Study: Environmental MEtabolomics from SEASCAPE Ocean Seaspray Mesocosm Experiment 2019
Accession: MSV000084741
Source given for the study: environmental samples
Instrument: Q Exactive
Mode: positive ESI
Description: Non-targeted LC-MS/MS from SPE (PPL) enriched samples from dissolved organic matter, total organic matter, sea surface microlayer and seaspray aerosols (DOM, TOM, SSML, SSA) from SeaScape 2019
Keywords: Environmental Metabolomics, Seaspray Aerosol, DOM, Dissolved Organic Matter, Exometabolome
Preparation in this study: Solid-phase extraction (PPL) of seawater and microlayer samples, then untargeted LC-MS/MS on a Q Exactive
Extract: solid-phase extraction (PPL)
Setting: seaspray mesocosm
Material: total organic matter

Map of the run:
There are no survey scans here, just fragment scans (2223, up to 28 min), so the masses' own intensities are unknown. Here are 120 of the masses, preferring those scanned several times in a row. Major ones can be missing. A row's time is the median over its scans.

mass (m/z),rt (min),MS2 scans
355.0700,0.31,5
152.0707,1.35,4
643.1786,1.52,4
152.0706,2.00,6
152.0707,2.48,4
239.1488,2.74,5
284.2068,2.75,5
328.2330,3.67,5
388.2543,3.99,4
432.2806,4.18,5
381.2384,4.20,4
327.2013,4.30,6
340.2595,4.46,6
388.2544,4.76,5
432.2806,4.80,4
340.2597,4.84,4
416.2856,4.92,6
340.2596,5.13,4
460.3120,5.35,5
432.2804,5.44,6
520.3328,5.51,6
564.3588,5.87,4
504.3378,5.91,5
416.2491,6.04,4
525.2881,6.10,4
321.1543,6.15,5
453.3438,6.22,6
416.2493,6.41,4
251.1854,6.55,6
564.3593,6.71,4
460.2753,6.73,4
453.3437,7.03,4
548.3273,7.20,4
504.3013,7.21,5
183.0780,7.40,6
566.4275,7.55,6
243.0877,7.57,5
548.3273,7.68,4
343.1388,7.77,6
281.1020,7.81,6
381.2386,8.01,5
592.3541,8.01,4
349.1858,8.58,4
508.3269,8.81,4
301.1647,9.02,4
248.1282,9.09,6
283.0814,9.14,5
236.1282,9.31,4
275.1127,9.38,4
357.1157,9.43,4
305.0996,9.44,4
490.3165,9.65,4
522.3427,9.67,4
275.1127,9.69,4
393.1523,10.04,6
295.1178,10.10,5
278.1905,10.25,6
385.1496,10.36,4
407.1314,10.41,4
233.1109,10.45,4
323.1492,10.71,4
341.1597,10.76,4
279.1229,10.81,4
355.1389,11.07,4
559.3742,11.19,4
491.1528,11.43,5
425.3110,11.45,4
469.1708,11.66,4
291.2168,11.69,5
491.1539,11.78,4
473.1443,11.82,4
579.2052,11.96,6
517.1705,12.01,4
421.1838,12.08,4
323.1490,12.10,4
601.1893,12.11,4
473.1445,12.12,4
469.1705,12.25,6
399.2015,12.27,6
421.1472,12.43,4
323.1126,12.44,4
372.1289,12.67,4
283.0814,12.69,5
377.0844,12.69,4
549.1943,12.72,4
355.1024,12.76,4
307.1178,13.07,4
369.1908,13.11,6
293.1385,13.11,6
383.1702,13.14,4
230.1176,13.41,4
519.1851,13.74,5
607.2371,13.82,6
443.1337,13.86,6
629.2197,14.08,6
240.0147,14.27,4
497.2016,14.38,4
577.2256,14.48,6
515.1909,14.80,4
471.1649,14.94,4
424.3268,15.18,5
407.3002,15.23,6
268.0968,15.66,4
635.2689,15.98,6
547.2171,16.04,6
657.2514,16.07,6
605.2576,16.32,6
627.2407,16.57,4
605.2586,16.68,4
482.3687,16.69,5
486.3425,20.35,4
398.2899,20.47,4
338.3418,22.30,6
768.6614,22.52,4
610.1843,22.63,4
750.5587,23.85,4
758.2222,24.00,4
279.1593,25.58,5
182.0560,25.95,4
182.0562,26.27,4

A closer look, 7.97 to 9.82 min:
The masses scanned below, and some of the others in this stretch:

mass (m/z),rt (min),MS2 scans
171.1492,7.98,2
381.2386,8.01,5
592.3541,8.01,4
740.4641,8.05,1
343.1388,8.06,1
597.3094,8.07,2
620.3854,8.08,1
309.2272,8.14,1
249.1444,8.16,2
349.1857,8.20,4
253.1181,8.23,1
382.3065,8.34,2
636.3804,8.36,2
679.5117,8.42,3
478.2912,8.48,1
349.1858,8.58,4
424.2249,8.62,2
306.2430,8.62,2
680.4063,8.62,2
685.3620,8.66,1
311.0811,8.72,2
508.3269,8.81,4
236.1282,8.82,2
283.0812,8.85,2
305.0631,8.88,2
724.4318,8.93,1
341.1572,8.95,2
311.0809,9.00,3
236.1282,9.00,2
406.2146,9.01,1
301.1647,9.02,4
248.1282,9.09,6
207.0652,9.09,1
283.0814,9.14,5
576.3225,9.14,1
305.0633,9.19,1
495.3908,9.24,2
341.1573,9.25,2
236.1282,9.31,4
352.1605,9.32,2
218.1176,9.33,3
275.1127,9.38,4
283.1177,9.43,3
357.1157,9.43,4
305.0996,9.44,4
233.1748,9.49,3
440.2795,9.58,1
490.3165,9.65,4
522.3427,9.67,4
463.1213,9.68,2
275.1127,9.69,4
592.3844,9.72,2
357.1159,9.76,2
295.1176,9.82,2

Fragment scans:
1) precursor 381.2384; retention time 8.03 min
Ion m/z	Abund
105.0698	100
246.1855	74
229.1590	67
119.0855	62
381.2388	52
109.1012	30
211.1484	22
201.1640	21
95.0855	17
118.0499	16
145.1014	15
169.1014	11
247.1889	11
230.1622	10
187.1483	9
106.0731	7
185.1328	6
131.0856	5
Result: Formula only (level 4): C20H32N2O5, [M+H]+.
Assigned peaks: m/z 381.2388 C20H33N2O5+ precursor | m/z 246.1855 C16H24NO+ | m/z 229.1590 C16H21O+ | m/z 201.1640 C15H21+ | m/z 187.1483 C14H19+ | m/z 185.1328 C14H17+ | m/z 169.1014 C13H13+ | m/z 145.1014 C11H13+ | m/z 131.0856 C10H11+ | m/z 119.0855 C9H11+ | m/z 118.0499 C4H8NO3+ | m/z 109.1012 C8H13+ | m/z 105.0698 C8H9+ | m/z 95.0855 C7H11+

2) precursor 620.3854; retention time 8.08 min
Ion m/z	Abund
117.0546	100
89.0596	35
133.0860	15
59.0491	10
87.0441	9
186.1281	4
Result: C27H58NO14+; most likely C27H54O14 as [M+NH4]+. No structure assigned. (p = 0.99). Likely class: Carboxylic acids and derivatives.
Assigned peaks: m/z 186.1281 C13H16N+ | m/z 133.0860 C6H13O3+ | m/z 117.0546 C5H9O3+ | m/z 89.0596 C4H9O2+ | m/z 87.0441 C4H7O2+ | m/z 59.0491 C3H7O+
Structure candidates for C27H54O14 [M+NH4]+, most likely first: 0.42 CCOCCOCCOCCOCCOCCOCCOCCOCCOCCOCCOCCOCC(=O)OC | 0.58 other

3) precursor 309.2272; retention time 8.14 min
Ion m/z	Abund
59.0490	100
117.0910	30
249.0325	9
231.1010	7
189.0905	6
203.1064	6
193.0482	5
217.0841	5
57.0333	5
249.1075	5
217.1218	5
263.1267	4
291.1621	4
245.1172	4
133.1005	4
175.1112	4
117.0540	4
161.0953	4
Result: C15H33O6+; most likely C15H32O6 as [M+H]+. No structure assigned. (p = 0.91). Likely class: Organooxygen compounds.
Assigned peaks: m/z 117.0910 C6H13O2+ | m/z 59.0490 C3H7O+ | m/z 57.0333 C3H5O+
Structure candidates for C15H32O6 [M+H]+, most likely first: 0.24 PPG (5), CC(O)COC(C)COC(C)COC(C)COC(C)CO | 0.76 other

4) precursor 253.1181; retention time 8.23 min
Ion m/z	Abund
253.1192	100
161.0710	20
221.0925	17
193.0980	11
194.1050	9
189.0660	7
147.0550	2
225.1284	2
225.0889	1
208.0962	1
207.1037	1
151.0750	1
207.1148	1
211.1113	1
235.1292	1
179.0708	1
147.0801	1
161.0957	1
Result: C12H17N2O4+; most likely C12H16N2O4 as [M+H]+. No structure assigned. (p = 0.97).
Assigned peaks: m/z 253.1192 C12H17N2O4+ precursor | m/z 221.0925 C11H13N2O3+ (CH4O lost) | m/z 208.0962 C11H14NO3+ (CH3NO lost) | m/z 194.1050 C10H14N2O2+• | m/z 193.0980 C10H13N2O2+ (C2H4O2 lost) | m/z 189.0660 C10H9N2O2+ | m/z 179.0708 C10H11O3+ (C2H6N2O lost) | m/z 161.0957 C11H13O+ (CH4N2O3 lost) | m/z 161.0710 C9H9N2O+ (C3H8O3 lost) | m/z 151.0750 C9H11O2+ | m/z 147.0801 C10H11O+ | m/z 147.0550 C8H7N2O+
Structure candidates for C12H16N2O4 [M+H]+, most likely first: 0.11 methyl 3-[5-(3-methoxy-3-oxopropyl)pyrazin-2-yl]propanoate, COC(=O)CCc1cnc(CCC(=O)OC)cn1 | 0.89 other

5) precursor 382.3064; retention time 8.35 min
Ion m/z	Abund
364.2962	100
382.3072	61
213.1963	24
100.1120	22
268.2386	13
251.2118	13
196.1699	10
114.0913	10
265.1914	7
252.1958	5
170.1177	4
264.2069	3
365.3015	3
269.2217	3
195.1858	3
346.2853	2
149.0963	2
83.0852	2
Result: C21H40N3O3+; most likely C21H39N3O3 as [M+H]+. No structure assigned. (p = 0.94). Likely class: Lactams.
Assigned peaks: m/z 382.3072 C21H40N3O3+ precursor | m/z 364.2962 C21H38N3O2+ (H2O lost) | m/z 268.2386 C15H30N3O+ | m/z 265.1914 C15H25N2O2+ | m/z 252.1958 C15H26NO2+ | m/z 251.2118 C15H27N2O+ | m/z 213.1963 C12H25N2O+ | m/z 196.1699 C12H22NO+ | m/z 114.0913 C6H12NO+ | m/z 100.1120 C6H14N+
Structure candidates for C21H39N3O3 [M+H]+, most likely first: 0.21 O=C1CCCCCCCC(=O)NCCCCCC(=O)NCCCCCCN1 (in silico) | 0.79 other

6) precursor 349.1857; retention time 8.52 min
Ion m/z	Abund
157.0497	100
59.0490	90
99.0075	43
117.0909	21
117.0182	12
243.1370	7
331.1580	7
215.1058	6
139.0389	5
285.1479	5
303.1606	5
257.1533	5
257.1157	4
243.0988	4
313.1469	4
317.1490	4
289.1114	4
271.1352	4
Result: C16H29O8+; most likely C16H28O8 as [M+H]+. No structure assigned. (p = 0.92).
Assigned peaks: m/z 215.1058 C14H15O2+ | m/z 157.0497 C7H9O4+ | m/z 139.0389 C7H7O3+ | m/z 117.0909 C6H13O2+ | m/z 117.0182 C4H5O4+ | m/z 99.0075 C4H3O3+ | m/z 59.0490 C3H7O+

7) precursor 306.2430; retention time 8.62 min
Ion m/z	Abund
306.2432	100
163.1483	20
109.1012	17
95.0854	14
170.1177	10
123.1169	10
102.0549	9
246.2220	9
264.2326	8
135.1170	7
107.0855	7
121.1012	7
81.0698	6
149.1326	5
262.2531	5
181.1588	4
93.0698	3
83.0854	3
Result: Ion formula C19H32NO2+; adduct and structure open. (p = 0.99).
Assigned peaks: m/z 306.2432 C19H32NO2+ precursor | m/z 264.2326 C17H30NO+ (C2H2O lost) | m/z 262.2531 C18H32N+ (CO2 lost) | m/z 246.2220 C17H28N+ (C2H4O2 lost) | m/z 181.1588 C12H21O+ | m/z 170.1177 C9H16NO2+ | m/z 163.1483 C12H19+ | m/z 149.1326 C11H17+ | m/z 135.1170 C10H15+ | m/z 123.1169 C9H15+ | m/z 121.1012 C9H13+ | m/z 109.1012 C8H13+ | m/z 107.0855 C8H11+ | m/z 102.0549 C4H8NO2+ | m/z 95.0854 C7H11+ | m/z 93.0698 C7H9+ | m/z 83.0854 C6H11+ | m/z 81.0698 C6H9+

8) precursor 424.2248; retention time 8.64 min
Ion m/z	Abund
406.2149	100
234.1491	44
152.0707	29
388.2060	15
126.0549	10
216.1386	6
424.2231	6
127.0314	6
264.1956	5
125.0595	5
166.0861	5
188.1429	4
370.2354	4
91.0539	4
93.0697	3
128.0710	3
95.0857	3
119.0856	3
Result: C23H35ClNO4+; most likely C23H34ClNO4 as [M+H]+. No structure assigned. (p = 0.90).
Assigned peaks: m/z 424.2231 C23H35ClNO4+ precursor | m/z 406.2149 C23H33ClNO3+ (H2O lost) | m/z 264.1956 C16H26NO2+ | m/z 234.1491 C14H20NO2+ | m/z 216.1386 C14H18NO+ | m/z 188.1429 C13H18N+ | m/z 166.0861 C9H12NO2+ | m/z 152.0707 C8H10NO2+ | m/z 127.0314 C7H8Cl+ | m/z 126.0549 C6H8NO2+ | m/z 125.0595 C7H9O2+

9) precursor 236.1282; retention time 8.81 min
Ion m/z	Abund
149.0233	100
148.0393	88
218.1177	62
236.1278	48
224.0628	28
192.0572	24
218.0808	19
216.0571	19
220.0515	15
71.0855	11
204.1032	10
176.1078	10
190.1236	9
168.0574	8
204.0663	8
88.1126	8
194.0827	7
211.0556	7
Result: C13H18NO3+; most likely C13H17NO3 as [M+H]+. No structure assigned. (p = 0.92). Likely class: Benzene and substituted derivatives. This scan alone may not settle the call.
Assigned peaks: m/z 236.1278 C13H18NO3+ precursor | m/z 218.1177 C13H16NO2+ (H2O lost) | m/z 176.1078 C11H14NO+ (C2H4O2 lost) | m/z 149.0233 C8H5O3+ (C5H13N lost) | m/z 148.0393 C8H6NO2+ (C5H12O lost) | m/z 88.1126 C5H14N+ | m/z 71.0855 C5H11+

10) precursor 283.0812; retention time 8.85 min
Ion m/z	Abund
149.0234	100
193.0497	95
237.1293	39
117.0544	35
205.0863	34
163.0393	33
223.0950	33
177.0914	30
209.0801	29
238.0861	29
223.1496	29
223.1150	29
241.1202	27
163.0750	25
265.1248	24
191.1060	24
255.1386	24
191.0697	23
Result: C13H15O7+; most likely C13H14O7 as [M+H]+. No structure assigned. (p = 0.91).
Assigned peaks: m/z 209.0801 C11H13O4+ (C2H2O3 lost) | m/z 205.0863 C12H13O3+ (CH2O4 lost) | m/z 193.0497 C10H9O4+ (C3H6O3 lost) | m/z 191.0697 C11H11O3+ (C2H4O4 lost) | m/z 177.0914 C11H13O2+ | m/z 163.0750 C10H11O2+ | m/z 163.0393 C9H7O3+ | m/z 149.0234 C8H5O3+ | m/z 117.0544 C5H9O3+

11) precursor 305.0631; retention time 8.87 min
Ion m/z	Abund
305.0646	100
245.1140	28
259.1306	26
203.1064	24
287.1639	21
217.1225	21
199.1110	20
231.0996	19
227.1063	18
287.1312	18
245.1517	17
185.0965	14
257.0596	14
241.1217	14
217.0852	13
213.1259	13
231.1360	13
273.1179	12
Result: Comes out with scan 10, and together they fit one molecule, C13H14O7, as [M+H]+ there and [M+Na]+ here. That would make the ion C13H14NaO7+.

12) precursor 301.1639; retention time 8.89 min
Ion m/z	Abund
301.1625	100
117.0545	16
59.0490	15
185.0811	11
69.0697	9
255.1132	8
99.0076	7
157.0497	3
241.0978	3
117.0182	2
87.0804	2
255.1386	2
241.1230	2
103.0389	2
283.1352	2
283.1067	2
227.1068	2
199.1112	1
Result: Low-mass fragments fit 157.0497 C7H9O4+, 117.0545 C5H9O3+, 117.0182 C4H5O4+, 103.0389 C4H7O3+, 99.0076 C4H3O3+, 87.0804 C5H11O+, 69.0697 C5H9+, 59.0490 C3H7O+. Ranked ion formulas (unconfirmed): C15H25O6+ 0.32.

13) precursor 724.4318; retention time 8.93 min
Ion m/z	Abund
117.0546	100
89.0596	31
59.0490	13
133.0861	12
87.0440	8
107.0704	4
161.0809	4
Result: C31H66NO17+; most likely C31H62O17 as [M+NH4]+. No structure assigned. (p = 0.96). Likely class: Carboxylic acids and derivatives.
Assigned peaks: m/z 133.0861 C6H13O3+ | m/z 117.0546 C5H9O3+ | m/z 89.0596 C4H9O2+ | m/z 87.0440 C4H7O2+ | m/z 59.0490 C3H7O+
Structure candidates for C31H62O17 [M+NH4]+, most likely first: 0.44 COC(=O)COCCOCCOCCOCCOCCOCCOCCOCCOCCOCCOCCOCCOCCOCCO | 0.09 O=C(O)CCOCCOCCOCCOCCOCCOCCOCCOCCOCCOCCOCCOCCOCCOCCO | 0.47 other

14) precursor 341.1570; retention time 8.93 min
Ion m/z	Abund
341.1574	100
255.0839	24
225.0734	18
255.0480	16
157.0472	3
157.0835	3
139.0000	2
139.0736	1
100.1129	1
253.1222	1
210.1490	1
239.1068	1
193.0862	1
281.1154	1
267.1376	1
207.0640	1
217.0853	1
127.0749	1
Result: C15H26NaO7+; most likely C15H26O7 as [M+Na]+. No structure assigned. (p = 0.99).
Assigned peaks: m/z 341.1574 C15H26NaO7+ precursor | m/z 255.0839 C10H16NaO6+ (C5H10O lost) | m/z 255.0480 C9H12NaO7+ (C6H14 lost) | m/z 225.0734 C9H14NaO5+ | m/z 157.0835 C6H14NaO3+ | m/z 157.0472 C5H10NaO4+ | m/z 139.0736 C6H12NaO2+ | m/z 139.0000 C4H4NaO4+

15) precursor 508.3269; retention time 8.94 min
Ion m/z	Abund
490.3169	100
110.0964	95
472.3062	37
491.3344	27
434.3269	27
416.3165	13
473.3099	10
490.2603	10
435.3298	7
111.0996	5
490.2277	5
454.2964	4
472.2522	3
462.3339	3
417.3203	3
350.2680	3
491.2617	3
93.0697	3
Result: Ion formula C28H46NO7+; adduct and structure open. (p = 0.99).
Assigned peaks: m/z 490.3169 C28H44NO6+ (H2O lost) | m/z 472.3062 C28H42NO5+ (2 H2O lost) | m/z 434.3269 C26H44NO4+ (C2H2O3 lost) | m/z 416.3165 C26H42NO3+ (C2H4O4 lost) | m/z 110.0964 C7H12N+

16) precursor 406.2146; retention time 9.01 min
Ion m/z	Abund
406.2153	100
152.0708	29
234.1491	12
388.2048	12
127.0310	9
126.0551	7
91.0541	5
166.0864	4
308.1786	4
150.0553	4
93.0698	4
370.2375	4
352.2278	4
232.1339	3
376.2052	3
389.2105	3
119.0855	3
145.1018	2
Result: Mass differences fit H2O to 388.2048, HCl to 370.2375. Low-mass fragments fit 166.0864 C9H12NO2+, 152.0708 C8H10NO2+, 126.0551 C6H8NO2+, 119.0855 C9H11+, 93.0698 C7H9+, 91.0541 C7H7+. Ranked ion formulas (unconfirmed): C23H33ClNO3+ 0.09.

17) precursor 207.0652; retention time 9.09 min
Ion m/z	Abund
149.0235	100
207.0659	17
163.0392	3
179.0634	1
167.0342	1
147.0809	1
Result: Ion formula C11H11O4+; adduct and structure open. (p = 0.99).
Assigned peaks: m/z 207.0659 C11H11O4+ precursor | m/z 149.0235 C8H5O3+ (C3H6O lost)

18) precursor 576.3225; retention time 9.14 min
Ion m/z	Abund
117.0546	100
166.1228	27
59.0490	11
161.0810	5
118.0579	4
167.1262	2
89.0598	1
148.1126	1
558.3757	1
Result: Ion formula C24H50NO14+; adduct and structure open. (p = 0.94). Likely class: Carboxylic acids and derivatives.
Assigned peaks: m/z 166.1228 C10H16NO+ | m/z 161.0810 C7H13O4+ | m/z 117.0546 C5H9O3+ | m/z 59.0490 C3H7O+

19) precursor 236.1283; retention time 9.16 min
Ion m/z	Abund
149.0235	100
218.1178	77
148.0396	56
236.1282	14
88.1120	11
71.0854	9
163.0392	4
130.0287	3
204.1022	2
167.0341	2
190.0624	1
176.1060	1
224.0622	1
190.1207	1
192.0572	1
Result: C13H18NO3+; most likely C13H17NO3 as [M+H]+. No structure assigned. (p = 1.00). Likely class: Benzene and substituted derivatives.
Assigned peaks: m/z 236.1282 C13H18NO3+ precursor | m/z 218.1178 C13H16NO2+ (H2O lost) | m/z 149.0235 C8H5O3+ (C5H13N lost) | m/z 148.0396 C8H6NO2+ (C5H12O lost) | m/z 88.1120 C5H14N+ | m/z 71.0854 C5H11+
Structure candidates for C13H17NO3 [M+H]+, most likely first: 0.20 2-(2-methylbutylcarbamoyl)benzoic acid, CCC(C)CNC(=O)c1ccccc1C(=O)O | 0.05 2-(3-methylbutylcarbamoyl)benzoic acid, CC(C)CCNC(=O)c1ccccc1C(=O)O | 0.75 other

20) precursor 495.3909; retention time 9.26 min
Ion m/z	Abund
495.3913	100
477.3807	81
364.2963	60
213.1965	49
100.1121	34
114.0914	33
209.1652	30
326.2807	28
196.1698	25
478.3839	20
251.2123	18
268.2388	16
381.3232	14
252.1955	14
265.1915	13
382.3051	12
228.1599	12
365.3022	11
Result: C27H51N4O4+; most likely C27H50N4O4 as [M+H]+. No structure assigned. (p = 0.85).
Assigned peaks: m/z 495.3913 C27H51N4O4+ precursor | m/z 477.3807 C27H49N4O3+ (H2O lost) | m/z 381.3232 C21H41N4O2+ | m/z 364.2963 C21H38N3O2+ | m/z 326.2807 C18H36N3O2+ | m/z 268.2388 C15H30N3O+ | m/z 265.1915 C15H25N2O2+ | m/z 252.1955 C15H26NO2+ | m/z 251.2123 C15H27N2O+ | m/z 228.1599 C12H22NO3+ | m/z 213.1965 C12H25N2O+ | m/z 209.1652 C12H21N2O+ | m/z 196.1698 C12H22NO+ | m/z 114.0914 C6H12NO+ | m/z 100.1121 C6H14N+

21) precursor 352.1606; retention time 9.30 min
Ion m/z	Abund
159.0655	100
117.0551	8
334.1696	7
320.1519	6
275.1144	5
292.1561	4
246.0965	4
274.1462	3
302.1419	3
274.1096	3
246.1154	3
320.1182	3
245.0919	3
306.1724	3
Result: Ion formula probably C14H26NO9+. This scan alone may not settle the call. (p = 0.79).
Assigned peaks: m/z 246.0965 C10H16NO6+ | m/z 159.0655 C7H11O4+ | m/z 117.0551 C5H9O3+

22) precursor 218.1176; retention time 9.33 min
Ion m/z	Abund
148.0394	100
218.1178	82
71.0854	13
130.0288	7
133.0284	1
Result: Comes out with scan 19, and together they fit one molecule, C13H17NO3, as [M+H]+ there and [M+H-H2O]+ here. So this ion is probably C13H16NO2+.
Assigned peaks: m/z 218.1178 C13H16NO2+ precursor | m/z 148.0394 C8H6NO2+ (C5H10 lost) | m/z 71.0854 C5H11+
Structure candidates, most likely first: 0.17 2-pentylisoindole-1,3-dione, CCCCCN1C(=O)c2ccccc2C1=O as [M+H]+ | 0.05 2-(2,2-dimethylpropyl)isoindole-1,3-dione, CC(C)(C)CN1C(=O)c2ccccc2C1=O as [M+H]+ | 0.05 2-[(2S)-2-methylbutyl]isoindole-1,3-dione, CCC(C)CN1C(=O)c2ccccc2C1=O as [M+H]+ | 0.05 2-(3-methylbutyl)isoindole-1,3-dione, CC(C)CCN1C(=O)c2ccccc2C1=O as [M+H]+ | 0.03 2-(3-methylbutylcarbamoyl)benzoic acid, CC(C)CCNC(=O)c1ccccc1C(=O)O as [M+H-H2O]+ | 0.65 other

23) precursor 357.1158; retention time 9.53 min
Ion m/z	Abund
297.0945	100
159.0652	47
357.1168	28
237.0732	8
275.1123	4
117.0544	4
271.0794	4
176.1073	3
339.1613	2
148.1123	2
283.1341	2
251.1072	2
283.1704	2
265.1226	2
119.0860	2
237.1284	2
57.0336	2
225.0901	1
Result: C14H22NaO9+; most likely C14H22O9 as [M+Na]+. No structure assigned. (p = 0.97).
Assigned peaks: m/z 357.1168 C14H22NaO9+ precursor | m/z 297.0945 C12H18NaO7+ (C2H4O2 lost) | m/z 275.1123 C12H19O7+ (C2H3NaO2 lost) | m/z 237.0732 C10H14NaO5+ | m/z 159.0652 C7H11O4+
Structure candidates for C14H22O9 [M+Na]+, most likely first: 0.43 [2-acetyloxy-3-(2,3-diacetyloxypropoxy)propyl] acetate, CC(=O)OCC(COCC(COC(C)=O)OC(C)=O)OC(C)=O | 0.13 CC(=O)OCC(COC(C)=O)OCC(COC(C)=O)OC(C)=O | 0.09 CC(=O)OCC(COC(C)=O)OC(COC(C)=O)COC(C)=O | 0.35 other

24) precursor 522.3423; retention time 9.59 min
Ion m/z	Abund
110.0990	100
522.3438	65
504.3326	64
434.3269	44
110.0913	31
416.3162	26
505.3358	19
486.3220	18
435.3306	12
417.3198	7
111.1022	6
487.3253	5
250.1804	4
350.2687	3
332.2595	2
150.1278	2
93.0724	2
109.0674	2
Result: Ion formula probably C29H48NO7+.

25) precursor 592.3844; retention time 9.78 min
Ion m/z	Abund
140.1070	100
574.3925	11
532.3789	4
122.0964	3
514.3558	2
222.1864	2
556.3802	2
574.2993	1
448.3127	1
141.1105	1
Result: Ion formula probably C33H54NO8+. This scan alone may not settle the call. (p = 0.89).
Assigned peaks: m/z 140.1070 C8H14NO+

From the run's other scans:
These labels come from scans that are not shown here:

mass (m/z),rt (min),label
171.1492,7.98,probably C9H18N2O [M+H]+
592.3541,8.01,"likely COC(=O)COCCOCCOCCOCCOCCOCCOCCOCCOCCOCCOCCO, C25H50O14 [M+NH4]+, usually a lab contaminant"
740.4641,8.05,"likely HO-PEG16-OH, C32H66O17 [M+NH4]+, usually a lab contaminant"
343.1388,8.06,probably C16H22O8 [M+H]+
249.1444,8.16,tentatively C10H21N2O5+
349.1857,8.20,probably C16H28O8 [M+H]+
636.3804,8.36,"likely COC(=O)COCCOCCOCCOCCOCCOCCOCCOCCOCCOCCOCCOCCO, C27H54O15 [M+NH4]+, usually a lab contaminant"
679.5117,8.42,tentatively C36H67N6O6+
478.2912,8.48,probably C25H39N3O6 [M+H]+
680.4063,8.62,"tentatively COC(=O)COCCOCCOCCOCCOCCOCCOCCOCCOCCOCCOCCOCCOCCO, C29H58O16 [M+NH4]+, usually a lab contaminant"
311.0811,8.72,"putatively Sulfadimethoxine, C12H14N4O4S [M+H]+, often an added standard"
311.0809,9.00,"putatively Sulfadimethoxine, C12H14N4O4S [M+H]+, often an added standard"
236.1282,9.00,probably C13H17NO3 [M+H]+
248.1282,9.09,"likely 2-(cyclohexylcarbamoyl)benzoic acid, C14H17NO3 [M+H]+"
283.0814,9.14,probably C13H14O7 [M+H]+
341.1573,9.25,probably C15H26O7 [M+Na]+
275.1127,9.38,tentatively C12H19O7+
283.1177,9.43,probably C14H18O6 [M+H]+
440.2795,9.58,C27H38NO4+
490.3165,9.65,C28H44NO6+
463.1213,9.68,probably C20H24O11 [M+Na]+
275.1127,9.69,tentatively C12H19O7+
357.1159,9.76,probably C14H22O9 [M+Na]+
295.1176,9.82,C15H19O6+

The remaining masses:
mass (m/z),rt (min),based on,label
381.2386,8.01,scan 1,probably C20H32N2O5 [M+H]+
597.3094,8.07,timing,"probably [M+Na]+ of the molecule that gives 592.3541 (likely COC(=O)COCCOCCOCCOCCOCCOCCOCCOCCOCCOCCOCCO), usually a lab contaminant"
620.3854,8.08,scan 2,"probably C27H54O14 [M+NH4]+, in a PEG-type series, so probably a contaminant"
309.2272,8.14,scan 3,probably C15H32O6 [M+H]+
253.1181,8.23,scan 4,probably C12H16N2O4 [M+H]+
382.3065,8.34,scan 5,probably C21H39N3O3 [M+H]+
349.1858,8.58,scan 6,probably C16H28O8 [M+H]+
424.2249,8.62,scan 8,probably C23H34ClNO4 [M+H]+
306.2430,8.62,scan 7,C19H32NO2+
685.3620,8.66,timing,"probably [M+Na]+ of the molecule that gives 680.4063 (C29H58O16), usually a lab contaminant"
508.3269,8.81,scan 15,C28H46NO7+
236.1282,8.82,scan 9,probably C13H17NO3 [M+H]+
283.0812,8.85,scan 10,probably C13H14O7 [M+H]+
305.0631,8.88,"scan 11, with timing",probably [M+Na]+ of the molecule that gives 283.0812 (C13H14O7)
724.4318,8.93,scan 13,"probably C31H62O17 [M+NH4]+, in a PEG-type series, so probably a contaminant"
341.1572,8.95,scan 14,probably C15H26O7 [M+Na]+
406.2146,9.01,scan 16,unknown
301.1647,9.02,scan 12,unknown
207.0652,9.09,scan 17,C11H11O4+
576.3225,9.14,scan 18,C24H50NO14+
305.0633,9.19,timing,probably [M+Na]+ of the molecule that gives 283.0814 (C13H14O7)
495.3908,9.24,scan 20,probably C27H50N4O4 [M+H]+
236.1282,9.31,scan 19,probably C13H17NO3 [M+H]+
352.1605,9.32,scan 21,tentatively C14H26NO9+
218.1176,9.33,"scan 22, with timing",probably [M+H-H2O]+ of the molecule that gives 236.1282 (C13H17NO3)
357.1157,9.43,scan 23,probably C14H22O9 [M+Na]+
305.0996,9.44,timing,probably [M+Na]+ of the molecule that gives 283.1177 (C14H18O6)
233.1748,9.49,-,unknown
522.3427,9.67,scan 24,tentatively C29H48NO7+
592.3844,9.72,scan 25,tentatively C33H54NO8+

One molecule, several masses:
- At 8.01 min, 2 masses probably come from one molecule, likely COC(=O)COCCOCCOCCOCCOCCOCCOCCOCCOCCOCCOCCO (C25H50O14), usually a lab contaminant: 592.3541 [M+NH4]+ and 597.3094 [M+Na]+.
- At 8.62 min, 2 masses probably come from one molecule, tentatively COC(=O)COCCOCCOCCOCCOCCOCCOCCOCCOCCOCCOCCOCCOCCO (C29H58O16), usually a lab contaminant: 680.4063 [M+NH4]+ and 685.3620 [M+Na]+.
- At 8.85 min, 2 masses probably come from one molecule, C13H14O7: 283.0812 [M+H]+ and 305.0631 [M+Na]+.
- At 9.14 min, 2 masses probably come from one molecule, C13H14O7: 283.0814 [M+H]+ and 305.0633 [M+Na]+.
- At 9.31 min, 2 masses probably come from one molecule, C13H17NO3: 236.1282 [M+H]+ and 218.1176 [M+H-H2O]+.
- At 9.43 min, 2 masses probably come from one molecule, C14H18O6: 283.1177 [M+H]+ and 305.0996 [M+Na]+.